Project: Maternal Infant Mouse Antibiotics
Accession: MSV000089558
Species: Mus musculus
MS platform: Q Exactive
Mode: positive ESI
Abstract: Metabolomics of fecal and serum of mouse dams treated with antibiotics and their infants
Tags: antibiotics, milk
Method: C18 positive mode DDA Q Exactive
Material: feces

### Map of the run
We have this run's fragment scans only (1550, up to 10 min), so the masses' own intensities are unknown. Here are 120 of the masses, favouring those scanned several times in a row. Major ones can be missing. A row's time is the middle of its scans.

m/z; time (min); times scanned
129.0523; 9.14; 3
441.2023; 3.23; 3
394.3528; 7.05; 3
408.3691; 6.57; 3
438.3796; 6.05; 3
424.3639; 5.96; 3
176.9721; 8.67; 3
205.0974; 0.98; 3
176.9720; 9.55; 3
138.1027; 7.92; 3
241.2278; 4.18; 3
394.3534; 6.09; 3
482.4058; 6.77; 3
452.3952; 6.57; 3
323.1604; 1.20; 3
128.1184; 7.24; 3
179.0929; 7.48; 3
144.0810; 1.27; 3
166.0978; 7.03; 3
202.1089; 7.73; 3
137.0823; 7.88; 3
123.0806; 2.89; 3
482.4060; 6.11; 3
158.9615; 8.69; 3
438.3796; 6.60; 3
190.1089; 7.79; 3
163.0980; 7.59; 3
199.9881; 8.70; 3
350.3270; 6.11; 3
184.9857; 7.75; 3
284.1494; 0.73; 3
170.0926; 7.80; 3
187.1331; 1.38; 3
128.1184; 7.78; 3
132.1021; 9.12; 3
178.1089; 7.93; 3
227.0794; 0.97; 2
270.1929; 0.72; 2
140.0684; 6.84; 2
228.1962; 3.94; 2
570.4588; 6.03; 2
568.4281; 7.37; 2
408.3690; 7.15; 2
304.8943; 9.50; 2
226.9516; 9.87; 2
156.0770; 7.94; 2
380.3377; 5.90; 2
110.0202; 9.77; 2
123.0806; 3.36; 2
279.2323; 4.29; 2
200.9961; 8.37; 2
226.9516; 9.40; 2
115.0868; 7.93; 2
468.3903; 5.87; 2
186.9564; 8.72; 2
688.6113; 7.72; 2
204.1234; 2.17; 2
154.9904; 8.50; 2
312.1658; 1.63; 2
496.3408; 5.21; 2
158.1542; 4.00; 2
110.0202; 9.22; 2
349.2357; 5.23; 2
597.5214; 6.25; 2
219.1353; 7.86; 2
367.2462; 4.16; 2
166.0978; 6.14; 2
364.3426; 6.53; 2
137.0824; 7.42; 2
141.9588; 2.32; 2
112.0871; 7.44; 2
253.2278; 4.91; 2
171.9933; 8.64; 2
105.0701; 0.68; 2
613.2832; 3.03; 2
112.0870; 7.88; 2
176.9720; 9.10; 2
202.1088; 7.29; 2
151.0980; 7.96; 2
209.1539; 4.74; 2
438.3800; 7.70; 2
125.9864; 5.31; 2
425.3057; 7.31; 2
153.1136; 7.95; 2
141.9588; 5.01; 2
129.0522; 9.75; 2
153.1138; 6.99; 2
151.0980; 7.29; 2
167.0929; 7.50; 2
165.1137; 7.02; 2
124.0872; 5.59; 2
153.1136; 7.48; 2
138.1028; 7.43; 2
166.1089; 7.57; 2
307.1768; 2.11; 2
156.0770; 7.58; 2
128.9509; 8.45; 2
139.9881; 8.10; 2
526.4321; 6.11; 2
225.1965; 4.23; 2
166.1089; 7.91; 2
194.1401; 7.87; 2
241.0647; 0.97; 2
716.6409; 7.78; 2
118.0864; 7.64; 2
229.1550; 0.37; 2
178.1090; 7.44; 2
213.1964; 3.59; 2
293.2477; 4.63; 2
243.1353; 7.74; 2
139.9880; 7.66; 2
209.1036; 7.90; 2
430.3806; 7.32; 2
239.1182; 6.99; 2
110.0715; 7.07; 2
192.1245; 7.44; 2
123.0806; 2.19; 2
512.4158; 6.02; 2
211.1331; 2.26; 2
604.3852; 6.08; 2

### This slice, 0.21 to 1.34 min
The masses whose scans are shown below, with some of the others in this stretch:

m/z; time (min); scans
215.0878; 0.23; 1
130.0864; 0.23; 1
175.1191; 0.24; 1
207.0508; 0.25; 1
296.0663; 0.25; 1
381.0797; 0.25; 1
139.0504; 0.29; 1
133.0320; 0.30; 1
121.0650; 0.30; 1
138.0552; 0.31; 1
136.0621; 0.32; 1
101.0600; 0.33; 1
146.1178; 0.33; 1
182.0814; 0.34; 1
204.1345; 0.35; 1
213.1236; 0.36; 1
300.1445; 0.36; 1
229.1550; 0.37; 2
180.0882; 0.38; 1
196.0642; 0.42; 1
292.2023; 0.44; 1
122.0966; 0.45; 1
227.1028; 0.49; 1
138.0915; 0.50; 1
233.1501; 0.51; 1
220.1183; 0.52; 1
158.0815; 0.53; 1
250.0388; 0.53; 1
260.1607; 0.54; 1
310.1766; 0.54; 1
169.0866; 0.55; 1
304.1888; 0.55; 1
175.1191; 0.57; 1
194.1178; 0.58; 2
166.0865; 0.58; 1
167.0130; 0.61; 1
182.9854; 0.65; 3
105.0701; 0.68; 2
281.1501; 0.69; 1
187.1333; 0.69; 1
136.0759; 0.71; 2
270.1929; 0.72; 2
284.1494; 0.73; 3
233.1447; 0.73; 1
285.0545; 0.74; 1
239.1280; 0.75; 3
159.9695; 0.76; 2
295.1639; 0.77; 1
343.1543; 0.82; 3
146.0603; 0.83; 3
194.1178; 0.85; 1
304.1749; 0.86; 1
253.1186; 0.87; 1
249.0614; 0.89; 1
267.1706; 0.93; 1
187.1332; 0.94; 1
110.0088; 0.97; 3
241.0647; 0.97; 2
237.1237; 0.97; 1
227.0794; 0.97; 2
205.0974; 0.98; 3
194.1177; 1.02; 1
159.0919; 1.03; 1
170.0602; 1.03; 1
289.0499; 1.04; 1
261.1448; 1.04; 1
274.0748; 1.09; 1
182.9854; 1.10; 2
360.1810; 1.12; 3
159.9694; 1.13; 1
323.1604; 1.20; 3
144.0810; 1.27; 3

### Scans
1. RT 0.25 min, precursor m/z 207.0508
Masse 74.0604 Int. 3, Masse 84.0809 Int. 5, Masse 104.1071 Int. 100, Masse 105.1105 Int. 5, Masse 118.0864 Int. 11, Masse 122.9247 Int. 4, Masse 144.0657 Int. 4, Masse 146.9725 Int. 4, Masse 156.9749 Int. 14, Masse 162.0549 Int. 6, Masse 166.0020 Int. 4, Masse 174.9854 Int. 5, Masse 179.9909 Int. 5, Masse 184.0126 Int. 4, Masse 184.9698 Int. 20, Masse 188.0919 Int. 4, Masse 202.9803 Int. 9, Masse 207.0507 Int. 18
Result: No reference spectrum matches. No confident formula.

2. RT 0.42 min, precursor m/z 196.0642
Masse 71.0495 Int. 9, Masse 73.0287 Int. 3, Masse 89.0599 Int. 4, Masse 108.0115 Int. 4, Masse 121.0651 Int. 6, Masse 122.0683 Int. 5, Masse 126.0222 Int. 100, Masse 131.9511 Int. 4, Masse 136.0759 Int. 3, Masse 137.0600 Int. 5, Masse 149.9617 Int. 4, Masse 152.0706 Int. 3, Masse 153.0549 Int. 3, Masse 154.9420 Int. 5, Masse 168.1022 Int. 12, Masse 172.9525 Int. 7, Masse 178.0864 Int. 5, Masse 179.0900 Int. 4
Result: Ion C6H14NO4S+, likely [M+H]+ of C6H13NO4S; structure open.
Peak assignments: 126.0222 C2H8NO3S+ loss of C4H6O; 89.0599 C4H9O2+ loss of C2H5NO2S; 71.0495 C4H7O+ loss of C2H7NO3S
Candidates for C6H13NO4S [M+H]+, with the chance of each: 2-(butanoylamino)ethanesulfonic acid, CCCC(=O)NCCS(=O)(=O)O (in silico), p=0.21; other, p=0.79

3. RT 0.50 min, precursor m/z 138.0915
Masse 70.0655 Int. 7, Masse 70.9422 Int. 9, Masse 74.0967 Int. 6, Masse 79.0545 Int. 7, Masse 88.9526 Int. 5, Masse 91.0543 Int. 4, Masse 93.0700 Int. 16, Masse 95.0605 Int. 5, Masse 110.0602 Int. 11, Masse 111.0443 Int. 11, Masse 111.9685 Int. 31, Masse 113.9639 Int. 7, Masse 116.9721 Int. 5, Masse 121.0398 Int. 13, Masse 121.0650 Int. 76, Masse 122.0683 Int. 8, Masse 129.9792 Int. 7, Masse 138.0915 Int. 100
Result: Ion C8H12NO+, likely [M+H]+ of C8H11NO; structure open.
Peak assignments: 138.0915 precursor; 121.0650 C8H9O+ loss of NH3; 110.0602 C6H8NO+ loss of C2H4; 93.0700 C7H9+ loss of CH3NO; 91.0543 C7H7+ loss of CH5NO; 79.0545 C6H7+ loss of C2H5NO; 70.0655 C4H8N+ loss of C4H4O
Candidates for C8H11NO [M+H]+, with the chance of each: Tyramine, NCCc1ccc(O)cc1, p=0.09; 4-(1-Aminoethyl)phenol, CC(N)c1ccc(O)cc1, p=0.04; other, p=0.87

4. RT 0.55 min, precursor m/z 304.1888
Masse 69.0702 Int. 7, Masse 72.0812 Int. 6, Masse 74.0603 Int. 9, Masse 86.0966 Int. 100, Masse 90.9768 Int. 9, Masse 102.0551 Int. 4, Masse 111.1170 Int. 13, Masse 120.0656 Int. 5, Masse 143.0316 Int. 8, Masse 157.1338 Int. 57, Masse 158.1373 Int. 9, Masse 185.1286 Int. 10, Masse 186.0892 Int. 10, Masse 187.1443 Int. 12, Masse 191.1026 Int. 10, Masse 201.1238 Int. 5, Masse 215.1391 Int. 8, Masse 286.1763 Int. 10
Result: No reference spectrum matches. No confident formula. Small ions: 157.1338 C8H17N2O+, 111.1170 C8H15+, 86.0966 C5H12N+, 74.0603 C3H8NO+, 72.0812 C4H10N+, 69.0702 C5H9+.

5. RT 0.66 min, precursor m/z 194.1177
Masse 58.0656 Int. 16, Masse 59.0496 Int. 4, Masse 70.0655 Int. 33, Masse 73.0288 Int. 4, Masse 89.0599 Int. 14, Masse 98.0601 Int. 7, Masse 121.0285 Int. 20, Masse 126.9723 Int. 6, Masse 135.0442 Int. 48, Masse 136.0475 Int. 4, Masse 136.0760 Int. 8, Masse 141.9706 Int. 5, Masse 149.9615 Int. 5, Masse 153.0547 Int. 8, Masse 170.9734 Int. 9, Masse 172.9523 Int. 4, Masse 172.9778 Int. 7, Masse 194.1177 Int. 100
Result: Ion C11H16NO2+, likely [M+H]+ of C11H15NO2; structure open.
Peak assignments: 194.1177 precursor; 136.0760 C8H10NO+ loss of C3H6O; 135.0442 C8H7O2+ loss of C3H9N; 121.0285 C7H5O2+ loss of C4H11N; 98.0601 C5H8NO+ loss of C6H8O; 73.0288 C3H5O2+ loss of C8H11N; 70.0655 C4H8N+ loss of C7H8O2; 59.0496 C3H7O+ loss of C8H9NO; 58.0656 C3H8N+ loss of C8H8O2

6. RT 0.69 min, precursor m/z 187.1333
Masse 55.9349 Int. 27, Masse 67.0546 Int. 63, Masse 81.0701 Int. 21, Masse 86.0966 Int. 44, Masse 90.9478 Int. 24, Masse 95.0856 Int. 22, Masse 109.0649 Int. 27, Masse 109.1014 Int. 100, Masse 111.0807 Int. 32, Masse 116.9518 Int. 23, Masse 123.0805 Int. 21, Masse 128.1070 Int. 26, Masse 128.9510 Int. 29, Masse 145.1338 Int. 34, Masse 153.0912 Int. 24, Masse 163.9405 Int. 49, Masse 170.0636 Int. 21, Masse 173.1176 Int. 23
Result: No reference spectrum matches. No confident formula. Small ions: 173.1176 C9H17O3+, 145.1338 C7H17N2O+, 128.1070 C7H14NO+, 111.0807 C7H11O+, 109.1014 C8H13+, 95.0856 C7H11+, 81.0701 C6H9+, 67.0546 C5H7+.

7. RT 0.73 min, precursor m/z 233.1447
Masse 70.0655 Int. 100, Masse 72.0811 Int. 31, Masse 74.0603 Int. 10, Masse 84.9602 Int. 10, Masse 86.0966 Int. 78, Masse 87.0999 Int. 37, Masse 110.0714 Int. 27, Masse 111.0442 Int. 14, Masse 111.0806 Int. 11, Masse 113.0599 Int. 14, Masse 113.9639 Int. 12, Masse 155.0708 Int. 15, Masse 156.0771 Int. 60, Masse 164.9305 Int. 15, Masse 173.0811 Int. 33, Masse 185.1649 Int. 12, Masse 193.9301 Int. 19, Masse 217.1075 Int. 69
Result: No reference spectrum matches. No confident formula. Small ions: 86.0966 C5H12N+, 74.0603 C3H8NO+, 72.0811 C4H10N+, 70.0655 C4H8N+.

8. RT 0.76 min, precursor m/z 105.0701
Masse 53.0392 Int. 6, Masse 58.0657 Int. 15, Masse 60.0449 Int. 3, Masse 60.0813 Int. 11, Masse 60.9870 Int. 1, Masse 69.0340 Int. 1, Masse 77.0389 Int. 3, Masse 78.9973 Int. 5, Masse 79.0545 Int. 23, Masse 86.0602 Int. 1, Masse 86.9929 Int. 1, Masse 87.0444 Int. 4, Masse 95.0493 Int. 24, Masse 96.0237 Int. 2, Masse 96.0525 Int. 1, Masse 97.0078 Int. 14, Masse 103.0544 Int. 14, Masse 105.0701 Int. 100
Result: Ion formula probably C8H9+.

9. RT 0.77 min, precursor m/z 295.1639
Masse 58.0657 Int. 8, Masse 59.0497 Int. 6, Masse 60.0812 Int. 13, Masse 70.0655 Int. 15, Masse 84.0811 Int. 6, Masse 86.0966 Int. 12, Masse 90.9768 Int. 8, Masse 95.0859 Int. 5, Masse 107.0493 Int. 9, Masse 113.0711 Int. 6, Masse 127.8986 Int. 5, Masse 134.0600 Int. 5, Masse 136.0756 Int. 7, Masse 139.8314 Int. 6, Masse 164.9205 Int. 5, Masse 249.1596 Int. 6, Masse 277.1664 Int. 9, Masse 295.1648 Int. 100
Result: Ion formula probably C13H24N2NaO4+. This ion alone may not settle the call.
Peak assignments: 295.1648 precursor; 136.0756 C8H10NO+; 134.0600 C8H8NO+; 113.0711 C5H9N2O+ loss of C8H15NaO3; 107.0493 C7H7O+; 95.0859 C7H11+; 86.0966 C5H12N+; 84.0811 C5H10N+; 70.0655 C4H8N+; 60.0812 C3H10N+; 59.0497 C3H7O+; 58.0657 C3H8N+

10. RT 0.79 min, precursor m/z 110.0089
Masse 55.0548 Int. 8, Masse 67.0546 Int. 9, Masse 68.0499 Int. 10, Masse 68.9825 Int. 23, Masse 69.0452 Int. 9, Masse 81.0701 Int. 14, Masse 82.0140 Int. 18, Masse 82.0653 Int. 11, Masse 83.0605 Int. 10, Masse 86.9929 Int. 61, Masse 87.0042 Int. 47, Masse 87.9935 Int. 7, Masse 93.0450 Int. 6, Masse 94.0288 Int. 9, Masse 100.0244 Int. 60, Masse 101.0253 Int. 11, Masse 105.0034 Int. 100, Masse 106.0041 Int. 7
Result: Likely magnesium adduct ion: MgC3H4NO2+.

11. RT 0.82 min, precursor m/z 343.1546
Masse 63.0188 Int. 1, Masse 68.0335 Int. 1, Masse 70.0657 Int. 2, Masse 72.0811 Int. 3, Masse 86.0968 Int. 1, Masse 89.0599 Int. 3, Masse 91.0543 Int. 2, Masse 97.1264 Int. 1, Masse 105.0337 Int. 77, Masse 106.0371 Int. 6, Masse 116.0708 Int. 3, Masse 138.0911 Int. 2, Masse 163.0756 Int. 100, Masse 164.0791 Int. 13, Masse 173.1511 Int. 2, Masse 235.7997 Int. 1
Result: [M+H]+ of C20H22O5; best candidate, uncertain: Di(propylene glycol) dibenzoate, CC(COCC(C)OC(=O)c1ccccc1)OC(=O)c1ccccc1. Class: Benzene and substituted derivatives.
Peak assignments: 163.0756 C10H11O2+ loss of C10H12O3; 105.0337 C7H5O+
Candidates for C20H22O5 [M+H]+, with the chance of each: Di(propylene glycol) dibenzoate, CC(COCC(C)OC(=O)c1ccccc1)OC(=O)c1ccccc1, p=0.61; 2-(2-benzoyloxypropoxy)propyl benzoate, CC(COC(=O)c1ccccc1)OCC(C)OC(=O)c1ccccc1, p=0.11; 3-(3-benzoyloxypropoxy)propyl benzoate, O=C(OCCCOCCCOC(=O)c1ccccc1)c1ccccc1, p=0.10; 2-(1-benzoyloxypropan-2-yloxy)propyl benzoate, CC(COC(=O)c1ccccc1)OC(C)COC(=O)c1ccccc1, p=0.09; other, p=0.09

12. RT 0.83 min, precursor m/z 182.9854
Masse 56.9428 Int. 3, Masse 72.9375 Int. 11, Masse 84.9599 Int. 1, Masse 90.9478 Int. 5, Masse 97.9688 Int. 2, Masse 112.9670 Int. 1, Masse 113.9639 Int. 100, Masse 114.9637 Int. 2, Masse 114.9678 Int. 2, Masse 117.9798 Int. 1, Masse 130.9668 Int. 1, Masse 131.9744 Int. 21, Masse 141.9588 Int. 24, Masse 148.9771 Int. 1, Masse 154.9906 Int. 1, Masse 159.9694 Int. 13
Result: Reads as inorganic or metal-containing ion.

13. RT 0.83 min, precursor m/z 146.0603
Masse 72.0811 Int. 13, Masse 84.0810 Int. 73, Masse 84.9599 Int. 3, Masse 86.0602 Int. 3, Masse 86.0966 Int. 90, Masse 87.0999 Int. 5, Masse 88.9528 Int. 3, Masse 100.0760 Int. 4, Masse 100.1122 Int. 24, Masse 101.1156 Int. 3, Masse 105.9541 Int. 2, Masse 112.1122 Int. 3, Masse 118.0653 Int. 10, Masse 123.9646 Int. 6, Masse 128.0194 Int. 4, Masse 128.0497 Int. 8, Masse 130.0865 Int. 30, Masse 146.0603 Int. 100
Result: The ion is C9H8NO+. This scan alone may not settle the call. Some main peaks are unassigned, so the spectrum may be mixed.

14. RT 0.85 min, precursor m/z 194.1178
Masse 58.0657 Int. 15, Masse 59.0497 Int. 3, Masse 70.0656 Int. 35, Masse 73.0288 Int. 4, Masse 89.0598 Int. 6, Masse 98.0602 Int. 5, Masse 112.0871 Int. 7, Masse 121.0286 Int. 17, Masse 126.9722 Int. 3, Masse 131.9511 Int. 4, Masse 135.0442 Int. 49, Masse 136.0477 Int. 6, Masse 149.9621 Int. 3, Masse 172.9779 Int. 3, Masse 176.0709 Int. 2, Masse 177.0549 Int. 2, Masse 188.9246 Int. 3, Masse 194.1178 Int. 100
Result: Ion C11H16NO2+, likely [M+H]+ of C11H15NO2; structure open.
Peak assignments: 194.1178 precursor; 135.0442 C8H7O2+ loss of C3H9N; 121.0286 C7H5O2+ loss of C4H11N; 98.0602 C5H8NO+ loss of C6H8O; 73.0288 C3H5O2+ loss of C8H11N; 70.0656 C4H8N+ loss of C7H8O2; 59.0497 C3H7O+ loss of C8H9NO; 58.0657 C3H8N+ loss of C8H8O2
Candidates for C11H15NO2 [M+H]+, with the chance of each: 1,3-Benzodioxolylbutanamine, CCC(N)Cc1ccc2c(c1)OCO2, p=0.18; CNC(C)Cc1cccc(C(=O)O)c1 (in silico), p=0.05; 3-(2-aminobutyl)benzoic acid, CCC(N)Cc1cccc(C(=O)O)c1, p=0.03; other, p=0.74

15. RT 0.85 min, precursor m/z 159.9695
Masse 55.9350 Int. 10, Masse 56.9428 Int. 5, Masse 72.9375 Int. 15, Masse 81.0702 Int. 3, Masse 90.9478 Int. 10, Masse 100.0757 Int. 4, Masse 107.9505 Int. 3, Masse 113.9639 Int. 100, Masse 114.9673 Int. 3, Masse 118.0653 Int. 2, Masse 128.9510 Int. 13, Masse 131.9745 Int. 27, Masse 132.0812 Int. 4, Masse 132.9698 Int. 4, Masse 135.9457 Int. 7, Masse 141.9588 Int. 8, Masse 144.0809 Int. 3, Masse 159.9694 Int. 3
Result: Reads as inorganic or metal-containing ion.

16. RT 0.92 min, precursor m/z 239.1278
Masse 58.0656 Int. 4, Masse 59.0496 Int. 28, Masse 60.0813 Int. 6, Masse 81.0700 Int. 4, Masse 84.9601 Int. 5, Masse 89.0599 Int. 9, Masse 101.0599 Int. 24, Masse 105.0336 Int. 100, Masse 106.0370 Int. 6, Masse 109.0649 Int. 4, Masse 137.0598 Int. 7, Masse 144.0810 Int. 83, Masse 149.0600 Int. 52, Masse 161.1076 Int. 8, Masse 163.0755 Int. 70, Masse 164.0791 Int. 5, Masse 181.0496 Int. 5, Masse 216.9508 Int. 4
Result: Ion formula probably C13H19O4+.
Peak assignments: 181.0496 C9H9O4+ loss of C4H10; 163.0755 C10H11O2+ loss of C3H8O2; 149.0600 C9H9O2+ loss of C4H10O2; 137.0598 C8H9O2+ loss of C5H10O2; 109.0649 C7H9O+ loss of C6H10O3; 105.0336 C7H5O+ loss of C6H14O3; 101.0599 C5H9O2+ loss of C8H10O2; 89.0599 C4H9O2+ loss of C9H10O2; 81.0700 C6H9+ loss of C7H10O4; 59.0496 C3H7O+ loss of C10H12O3

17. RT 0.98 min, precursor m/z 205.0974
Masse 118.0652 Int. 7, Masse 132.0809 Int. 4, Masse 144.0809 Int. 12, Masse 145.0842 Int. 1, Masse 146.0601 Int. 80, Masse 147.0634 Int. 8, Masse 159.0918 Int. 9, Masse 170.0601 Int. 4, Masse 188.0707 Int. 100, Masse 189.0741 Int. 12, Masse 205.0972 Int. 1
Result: Neutral formula C11H12N2O2 ([M+H]+); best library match Tryptophan, SMILES NC(Cc1c[nH]c2ccccc12)C(=O)O. Alternative with the same formula: O=C(O)CNCc1c[nH]c2ccccc12. (Indoles and derivatives).
Peak assignments: 205.0972 precursor; 188.0707 C11H10NO2+ loss of NH3; 170.0601 C11H8NO+ loss of H2O + NH3; 159.0918 C10H11N2+ loss of CH2O2; 146.0601 C9H8NO+ loss of C2H5NO; 144.0809 C10H10N+ loss of CH3NO2; 132.0809 C9H10N+ loss of C2H3NO2; 118.0652 C8H8N+ loss of C3H5NO2

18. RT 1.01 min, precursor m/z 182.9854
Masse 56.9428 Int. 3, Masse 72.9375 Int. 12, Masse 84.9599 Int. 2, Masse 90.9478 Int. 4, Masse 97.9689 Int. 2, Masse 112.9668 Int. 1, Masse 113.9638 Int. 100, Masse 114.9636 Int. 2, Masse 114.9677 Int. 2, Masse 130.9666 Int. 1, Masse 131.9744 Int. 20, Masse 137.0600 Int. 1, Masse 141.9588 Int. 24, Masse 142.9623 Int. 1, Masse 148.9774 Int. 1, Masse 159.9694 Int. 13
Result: Reads as inorganic or metal-containing ion.

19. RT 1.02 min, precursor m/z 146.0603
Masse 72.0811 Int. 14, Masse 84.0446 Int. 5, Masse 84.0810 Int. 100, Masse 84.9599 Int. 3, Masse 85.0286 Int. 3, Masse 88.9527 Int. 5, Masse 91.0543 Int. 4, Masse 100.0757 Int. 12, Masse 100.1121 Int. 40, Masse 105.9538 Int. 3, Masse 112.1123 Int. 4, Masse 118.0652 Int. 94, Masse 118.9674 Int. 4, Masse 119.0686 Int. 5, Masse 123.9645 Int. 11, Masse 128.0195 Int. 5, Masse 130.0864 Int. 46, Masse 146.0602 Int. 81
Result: The ion is C9H8NO+. May be an in-source fragment. Some main peaks are unassigned, so the spectrum may be mixed.

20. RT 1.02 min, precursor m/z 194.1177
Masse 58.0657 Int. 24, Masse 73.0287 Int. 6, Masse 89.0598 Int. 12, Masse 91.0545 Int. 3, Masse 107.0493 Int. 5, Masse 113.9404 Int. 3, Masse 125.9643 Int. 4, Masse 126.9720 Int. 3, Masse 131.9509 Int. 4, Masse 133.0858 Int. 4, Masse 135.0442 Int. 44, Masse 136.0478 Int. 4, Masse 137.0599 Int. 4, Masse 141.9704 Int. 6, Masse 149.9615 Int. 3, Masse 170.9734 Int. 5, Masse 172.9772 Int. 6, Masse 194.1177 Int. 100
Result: Ion formula probably C11H16NO2+.
Peak assignments: 194.1177 precursor; 137.0599 C8H9O2+ loss of C3H7N; 135.0442 C8H7O2+ loss of C3H9N; 107.0493 C7H7O+ loss of C4H9NO; 91.0545 C7H7+ loss of C4H9NO2; 73.0287 C3H5O2+ loss of C8H11N; 58.0657 C3H8N+ loss of C8H8O2
Candidates for C11H16NO2 [M]+, with the chance of each: (3-carboxyphenyl)methyl-trimethylazanium, C[N+](C)(C)Cc1cccc(C(=O)O)c1, p=0.37; (4-carboxyphenyl)methyl-trimethylazanium, C[N+](C)(C)Cc1ccc(C(=O)O)cc1, p=0.05; other, p=0.58

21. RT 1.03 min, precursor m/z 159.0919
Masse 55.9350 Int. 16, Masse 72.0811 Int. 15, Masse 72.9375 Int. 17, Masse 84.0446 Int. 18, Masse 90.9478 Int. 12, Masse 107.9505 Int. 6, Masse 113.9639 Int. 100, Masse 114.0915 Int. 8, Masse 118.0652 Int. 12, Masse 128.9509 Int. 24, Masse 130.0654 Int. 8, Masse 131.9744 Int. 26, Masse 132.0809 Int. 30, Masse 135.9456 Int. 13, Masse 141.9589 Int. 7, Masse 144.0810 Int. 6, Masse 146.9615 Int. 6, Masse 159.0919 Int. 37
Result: Ion formula probably C10H11N2+. Some main peaks are unassigned, so the spectrum may be mixed.

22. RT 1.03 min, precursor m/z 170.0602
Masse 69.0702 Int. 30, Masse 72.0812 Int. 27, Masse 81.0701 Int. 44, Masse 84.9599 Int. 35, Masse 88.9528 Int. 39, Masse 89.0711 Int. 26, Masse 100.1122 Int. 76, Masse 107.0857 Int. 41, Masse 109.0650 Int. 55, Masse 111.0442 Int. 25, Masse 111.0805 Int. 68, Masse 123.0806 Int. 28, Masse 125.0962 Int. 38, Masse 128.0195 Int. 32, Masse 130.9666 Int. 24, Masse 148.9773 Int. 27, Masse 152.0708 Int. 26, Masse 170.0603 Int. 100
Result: The ion is C11H8NO+. This ion alone may not settle the call. Some main peaks are unassigned, so the spectrum may be mixed.

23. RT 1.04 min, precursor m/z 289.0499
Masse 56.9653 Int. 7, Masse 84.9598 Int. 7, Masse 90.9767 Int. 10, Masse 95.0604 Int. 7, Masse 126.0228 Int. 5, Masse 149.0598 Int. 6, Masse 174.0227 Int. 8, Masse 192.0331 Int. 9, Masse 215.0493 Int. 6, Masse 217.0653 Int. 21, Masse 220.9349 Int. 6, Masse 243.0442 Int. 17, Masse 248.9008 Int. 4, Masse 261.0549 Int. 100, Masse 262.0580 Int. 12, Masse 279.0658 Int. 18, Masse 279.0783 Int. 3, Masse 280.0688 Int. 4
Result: Ion formula probably C10H13N2O6S+. This scan alone may not settle the call.
Peak assignments: 261.0549 C9H13N2O5S+ loss of CO; 243.0442 C9H11N2O4S+ loss of CH2O2; 217.0653 C8H13N2O3S+ loss of C2O3; 215.0493 C8H11N2O3S+ loss of C2H2O3; 192.0331 C6H10NO4S+ loss of C4H3NO2; 174.0227 C6H8NO3S+ loss of C4H5NO3; 149.0598 C9H9O2+ loss of CH4N2O4S; 126.0228 C2H8NO3S+ loss of C8H5NO3; 95.0604 C5H7N2+ loss of C5H6O6S
Candidates for C10H9NO6S [M+NH4]+, with the chance of each: O=C(O)Cc1c[nH]c2ccc(OS(=O)(=O)O)cc12, p=0.37; other, p=0.63

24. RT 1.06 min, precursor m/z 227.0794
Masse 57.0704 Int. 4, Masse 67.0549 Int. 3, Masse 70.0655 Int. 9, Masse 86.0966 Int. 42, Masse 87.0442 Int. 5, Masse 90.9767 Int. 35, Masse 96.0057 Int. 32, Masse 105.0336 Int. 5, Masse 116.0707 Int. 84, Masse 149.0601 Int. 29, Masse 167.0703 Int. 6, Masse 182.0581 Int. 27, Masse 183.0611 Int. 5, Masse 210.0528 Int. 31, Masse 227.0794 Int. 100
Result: Elutes with scan 17, and the two masses fit one molecule, C11H12N2O2, as [M+H]+ there and [M+Na]+ here. [M+Na]+ of C11H12N2O2, probably Tryptophan, NC(Cc1c[nH]c2ccccc12)C(=O)O. Class: Indoles and derivatives.
Peak assignments: 227.0794 precursor; 210.0528 C11H9NNaO2+ loss of NH3; 182.0581 C10H9NNaO+ loss of CH3NO; 149.0601 C9H9O2+ loss of C2H3N2Na; 116.0707 C5H10NO2+ loss of C6H2NNa; 105.0336 C7H5O+ loss of C4H7N2NaO; 96.0057 C2H3NNaO2+ loss of C9H9N; 87.0442 C4H7O2+ loss of C7H5N2Na; 70.0655 C4H8N+ loss of C7H4NNaO2; 57.0704 C4H9+ loss of C7H3N2NaO2
Candidates for C11H12N2O2 [M+Na]+, with the chance of each: Tryptophan, NC(Cc1c[nH]c2ccccc12)C(=O)O, p=0.71; Isotryptophan, NC(Cc1cc2ccccc2[nH]1)C(=O)O, p=0.04; other, p=0.25

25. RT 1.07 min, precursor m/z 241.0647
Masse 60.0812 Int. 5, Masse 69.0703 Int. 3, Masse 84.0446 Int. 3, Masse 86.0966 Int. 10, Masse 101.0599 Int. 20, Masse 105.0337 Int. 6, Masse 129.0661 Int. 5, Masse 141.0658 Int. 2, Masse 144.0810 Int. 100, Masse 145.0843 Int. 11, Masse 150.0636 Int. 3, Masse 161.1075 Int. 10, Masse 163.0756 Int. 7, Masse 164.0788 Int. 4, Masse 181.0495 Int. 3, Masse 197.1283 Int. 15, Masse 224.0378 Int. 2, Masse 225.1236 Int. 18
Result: Ion C10H13N2O3S+, likely [M+H]+ of C10H12N2O3S; structure open. This ion alone may not settle the call.
Peak assignments: 163.0756 C10H11O2+ loss of H2N2OS; 161.1075 C10H13N2+ loss of SO3; 144.0810 C10H10N+ loss of H3NO3S; 129.0661 C5H9N2O2+ loss of C5H4OS; 105.0337 C7H5O+ loss of C3H8N2O2S; 101.0599 C5H9O2+ loss of C5H4N2OS

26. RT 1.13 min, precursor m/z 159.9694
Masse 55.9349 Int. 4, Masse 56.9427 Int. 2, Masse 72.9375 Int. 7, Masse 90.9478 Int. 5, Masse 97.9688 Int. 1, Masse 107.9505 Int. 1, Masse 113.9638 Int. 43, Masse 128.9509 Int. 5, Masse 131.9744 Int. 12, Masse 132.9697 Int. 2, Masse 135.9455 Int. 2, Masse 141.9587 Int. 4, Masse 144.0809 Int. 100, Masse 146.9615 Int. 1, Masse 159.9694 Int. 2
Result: Reads as inorganic or metal-containing ion.

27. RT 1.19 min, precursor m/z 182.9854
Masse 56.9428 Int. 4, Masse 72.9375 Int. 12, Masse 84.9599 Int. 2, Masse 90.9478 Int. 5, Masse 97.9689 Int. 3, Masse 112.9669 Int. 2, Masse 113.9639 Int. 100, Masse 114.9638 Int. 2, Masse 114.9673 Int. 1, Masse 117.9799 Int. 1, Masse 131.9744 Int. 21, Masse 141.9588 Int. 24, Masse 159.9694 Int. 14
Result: Reads as inorganic or metal-containing ion.

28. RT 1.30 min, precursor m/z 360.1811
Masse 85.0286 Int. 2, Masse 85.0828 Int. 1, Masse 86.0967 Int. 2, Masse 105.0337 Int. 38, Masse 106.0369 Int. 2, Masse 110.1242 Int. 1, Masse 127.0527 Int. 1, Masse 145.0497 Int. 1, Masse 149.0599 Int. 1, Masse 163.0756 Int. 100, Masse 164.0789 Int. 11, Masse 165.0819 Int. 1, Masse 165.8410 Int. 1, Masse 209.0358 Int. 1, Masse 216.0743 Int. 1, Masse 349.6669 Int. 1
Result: [M+NH4]+ of C20H22O5; best candidate, uncertain: Di(propylene glycol) dibenzoate, CC(COCC(C)OC(=O)c1ccccc1)OC(=O)c1ccccc1.
Peak assignments: 163.0756 C10H11O2+ loss of C10H15NO3; 105.0337 C7H5O+
Candidates for C20H22O5 [M+NH4]+, with the chance of each: Di(propylene glycol) dibenzoate, CC(COCC(C)OC(=O)c1ccccc1)OC(=O)c1ccccc1, p=0.63; 2-(2-benzoyloxypropoxy)propyl benzoate, CC(COC(=O)c1ccccc1)OCC(C)OC(=O)c1ccccc1, p=0.14; 2-(1-benzoyloxypropan-2-yloxy)propyl benzoate, CC(COC(=O)c1ccccc1)OC(C)COC(=O)c1ccccc1, p=0.06; 3-(3-benzoyloxypropoxy)propyl benzoate, O=C(OCCCOCCCOC(=O)c1ccccc1)c1ccccc1, p=0.04; other, p=0.13

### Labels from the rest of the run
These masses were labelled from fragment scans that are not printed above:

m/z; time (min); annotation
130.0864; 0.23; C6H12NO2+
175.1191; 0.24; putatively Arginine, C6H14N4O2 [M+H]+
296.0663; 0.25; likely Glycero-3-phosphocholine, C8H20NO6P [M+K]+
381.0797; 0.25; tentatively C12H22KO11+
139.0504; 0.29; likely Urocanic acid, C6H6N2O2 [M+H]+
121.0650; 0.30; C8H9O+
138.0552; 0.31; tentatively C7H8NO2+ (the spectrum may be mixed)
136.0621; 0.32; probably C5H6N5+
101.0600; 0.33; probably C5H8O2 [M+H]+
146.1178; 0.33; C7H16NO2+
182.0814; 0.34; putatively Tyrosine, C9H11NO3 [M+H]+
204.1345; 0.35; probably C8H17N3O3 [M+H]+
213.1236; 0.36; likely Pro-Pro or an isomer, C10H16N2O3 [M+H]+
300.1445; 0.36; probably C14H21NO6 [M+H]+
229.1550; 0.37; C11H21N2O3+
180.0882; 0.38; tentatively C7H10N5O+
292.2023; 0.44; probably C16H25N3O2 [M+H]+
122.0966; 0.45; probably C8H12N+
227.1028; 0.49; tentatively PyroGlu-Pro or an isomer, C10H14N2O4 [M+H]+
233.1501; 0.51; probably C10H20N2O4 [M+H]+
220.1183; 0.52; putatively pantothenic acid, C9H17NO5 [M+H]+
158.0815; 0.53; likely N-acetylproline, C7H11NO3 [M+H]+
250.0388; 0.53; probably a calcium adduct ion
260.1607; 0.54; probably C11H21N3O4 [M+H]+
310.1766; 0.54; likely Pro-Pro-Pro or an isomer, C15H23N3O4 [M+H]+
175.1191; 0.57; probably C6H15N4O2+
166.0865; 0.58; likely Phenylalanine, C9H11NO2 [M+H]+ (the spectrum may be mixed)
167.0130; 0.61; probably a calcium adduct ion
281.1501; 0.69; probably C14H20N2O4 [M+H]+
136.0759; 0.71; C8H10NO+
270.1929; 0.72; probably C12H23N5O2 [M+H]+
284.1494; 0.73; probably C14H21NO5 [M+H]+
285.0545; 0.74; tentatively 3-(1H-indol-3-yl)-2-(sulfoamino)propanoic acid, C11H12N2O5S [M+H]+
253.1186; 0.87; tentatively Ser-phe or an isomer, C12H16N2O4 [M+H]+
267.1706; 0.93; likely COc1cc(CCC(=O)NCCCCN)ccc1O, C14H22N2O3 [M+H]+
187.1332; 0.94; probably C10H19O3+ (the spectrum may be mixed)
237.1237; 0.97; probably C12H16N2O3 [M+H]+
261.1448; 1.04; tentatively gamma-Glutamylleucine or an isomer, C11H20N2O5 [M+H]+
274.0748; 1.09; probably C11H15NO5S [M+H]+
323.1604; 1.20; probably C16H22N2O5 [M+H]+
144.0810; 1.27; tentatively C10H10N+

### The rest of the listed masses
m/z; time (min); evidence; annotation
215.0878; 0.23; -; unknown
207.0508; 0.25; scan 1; unknown
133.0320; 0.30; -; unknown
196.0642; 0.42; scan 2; probably C6H13NO4S [M+H]+
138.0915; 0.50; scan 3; probably C8H11NO [M+H]+
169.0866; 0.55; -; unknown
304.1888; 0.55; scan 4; unknown
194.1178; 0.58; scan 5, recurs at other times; probably C11H15NO2 [M+H]+ (perhaps background, or a peak's tail)
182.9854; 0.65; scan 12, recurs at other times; probably an inorganic or metal-containing ion (perhaps background, or a peak's tail)
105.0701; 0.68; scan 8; tentatively C8H9+
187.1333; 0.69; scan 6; unknown
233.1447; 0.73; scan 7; unknown
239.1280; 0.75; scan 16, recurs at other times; tentatively C13H19O4+ (perhaps background, or a peak's tail)
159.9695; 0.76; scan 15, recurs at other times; probably an inorganic or metal-containing ion (perhaps background, or a peak's tail)
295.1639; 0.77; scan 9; tentatively C13H24N2NaO4+
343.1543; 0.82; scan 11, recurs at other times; tentatively Di(propylene glycol) dibenzoate, C20H22O5 [M+H]+, usually a lab contaminant (perhaps background, or a peak's tail)
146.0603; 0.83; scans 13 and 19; probably C9H8NO+ (the spectrum may be mixed)
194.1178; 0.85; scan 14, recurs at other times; probably C11H15NO2 [M+H]+ (perhaps background, or a peak's tail)
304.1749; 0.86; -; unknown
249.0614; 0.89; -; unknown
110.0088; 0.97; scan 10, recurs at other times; probably a magnesium adduct ion (perhaps background, or a peak's tail)
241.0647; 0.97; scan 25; probably C10H12N2O3S [M+H]+
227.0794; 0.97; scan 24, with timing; probably [M+Na]+ of the molecule that gives 205.0974 (putatively Tryptophan or an isomer)
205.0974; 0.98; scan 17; putatively Tryptophan or an isomer, C11H12N2O2 [M+H]+
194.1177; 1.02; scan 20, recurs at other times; tentatively C11H16NO2+ (perhaps background, or a peak's tail)
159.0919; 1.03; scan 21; tentatively C10H11N2+ (the spectrum may be mixed)
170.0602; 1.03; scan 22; probably C11H8NO+ (the spectrum may be mixed)
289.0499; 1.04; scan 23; tentatively C10H13N2O6S+
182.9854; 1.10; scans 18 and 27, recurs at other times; probably an inorganic or metal-containing ion (perhaps background, or a peak's tail)
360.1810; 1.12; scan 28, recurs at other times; tentatively Di(propylene glycol) dibenzoate, C20H22O5 [M+NH4]+, usually a lab contaminant (perhaps background, or a peak's tail)
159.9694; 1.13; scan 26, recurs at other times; probably an inorganic or metal-containing ion (perhaps background, or a peak's tail)

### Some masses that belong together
- At 0.98 min, 2 masses probably come from one molecule, putatively Tryptophan or an isomer (C11H12N2O2): 205.0974 [M+H]+ and 227.0794 [M+Na]+.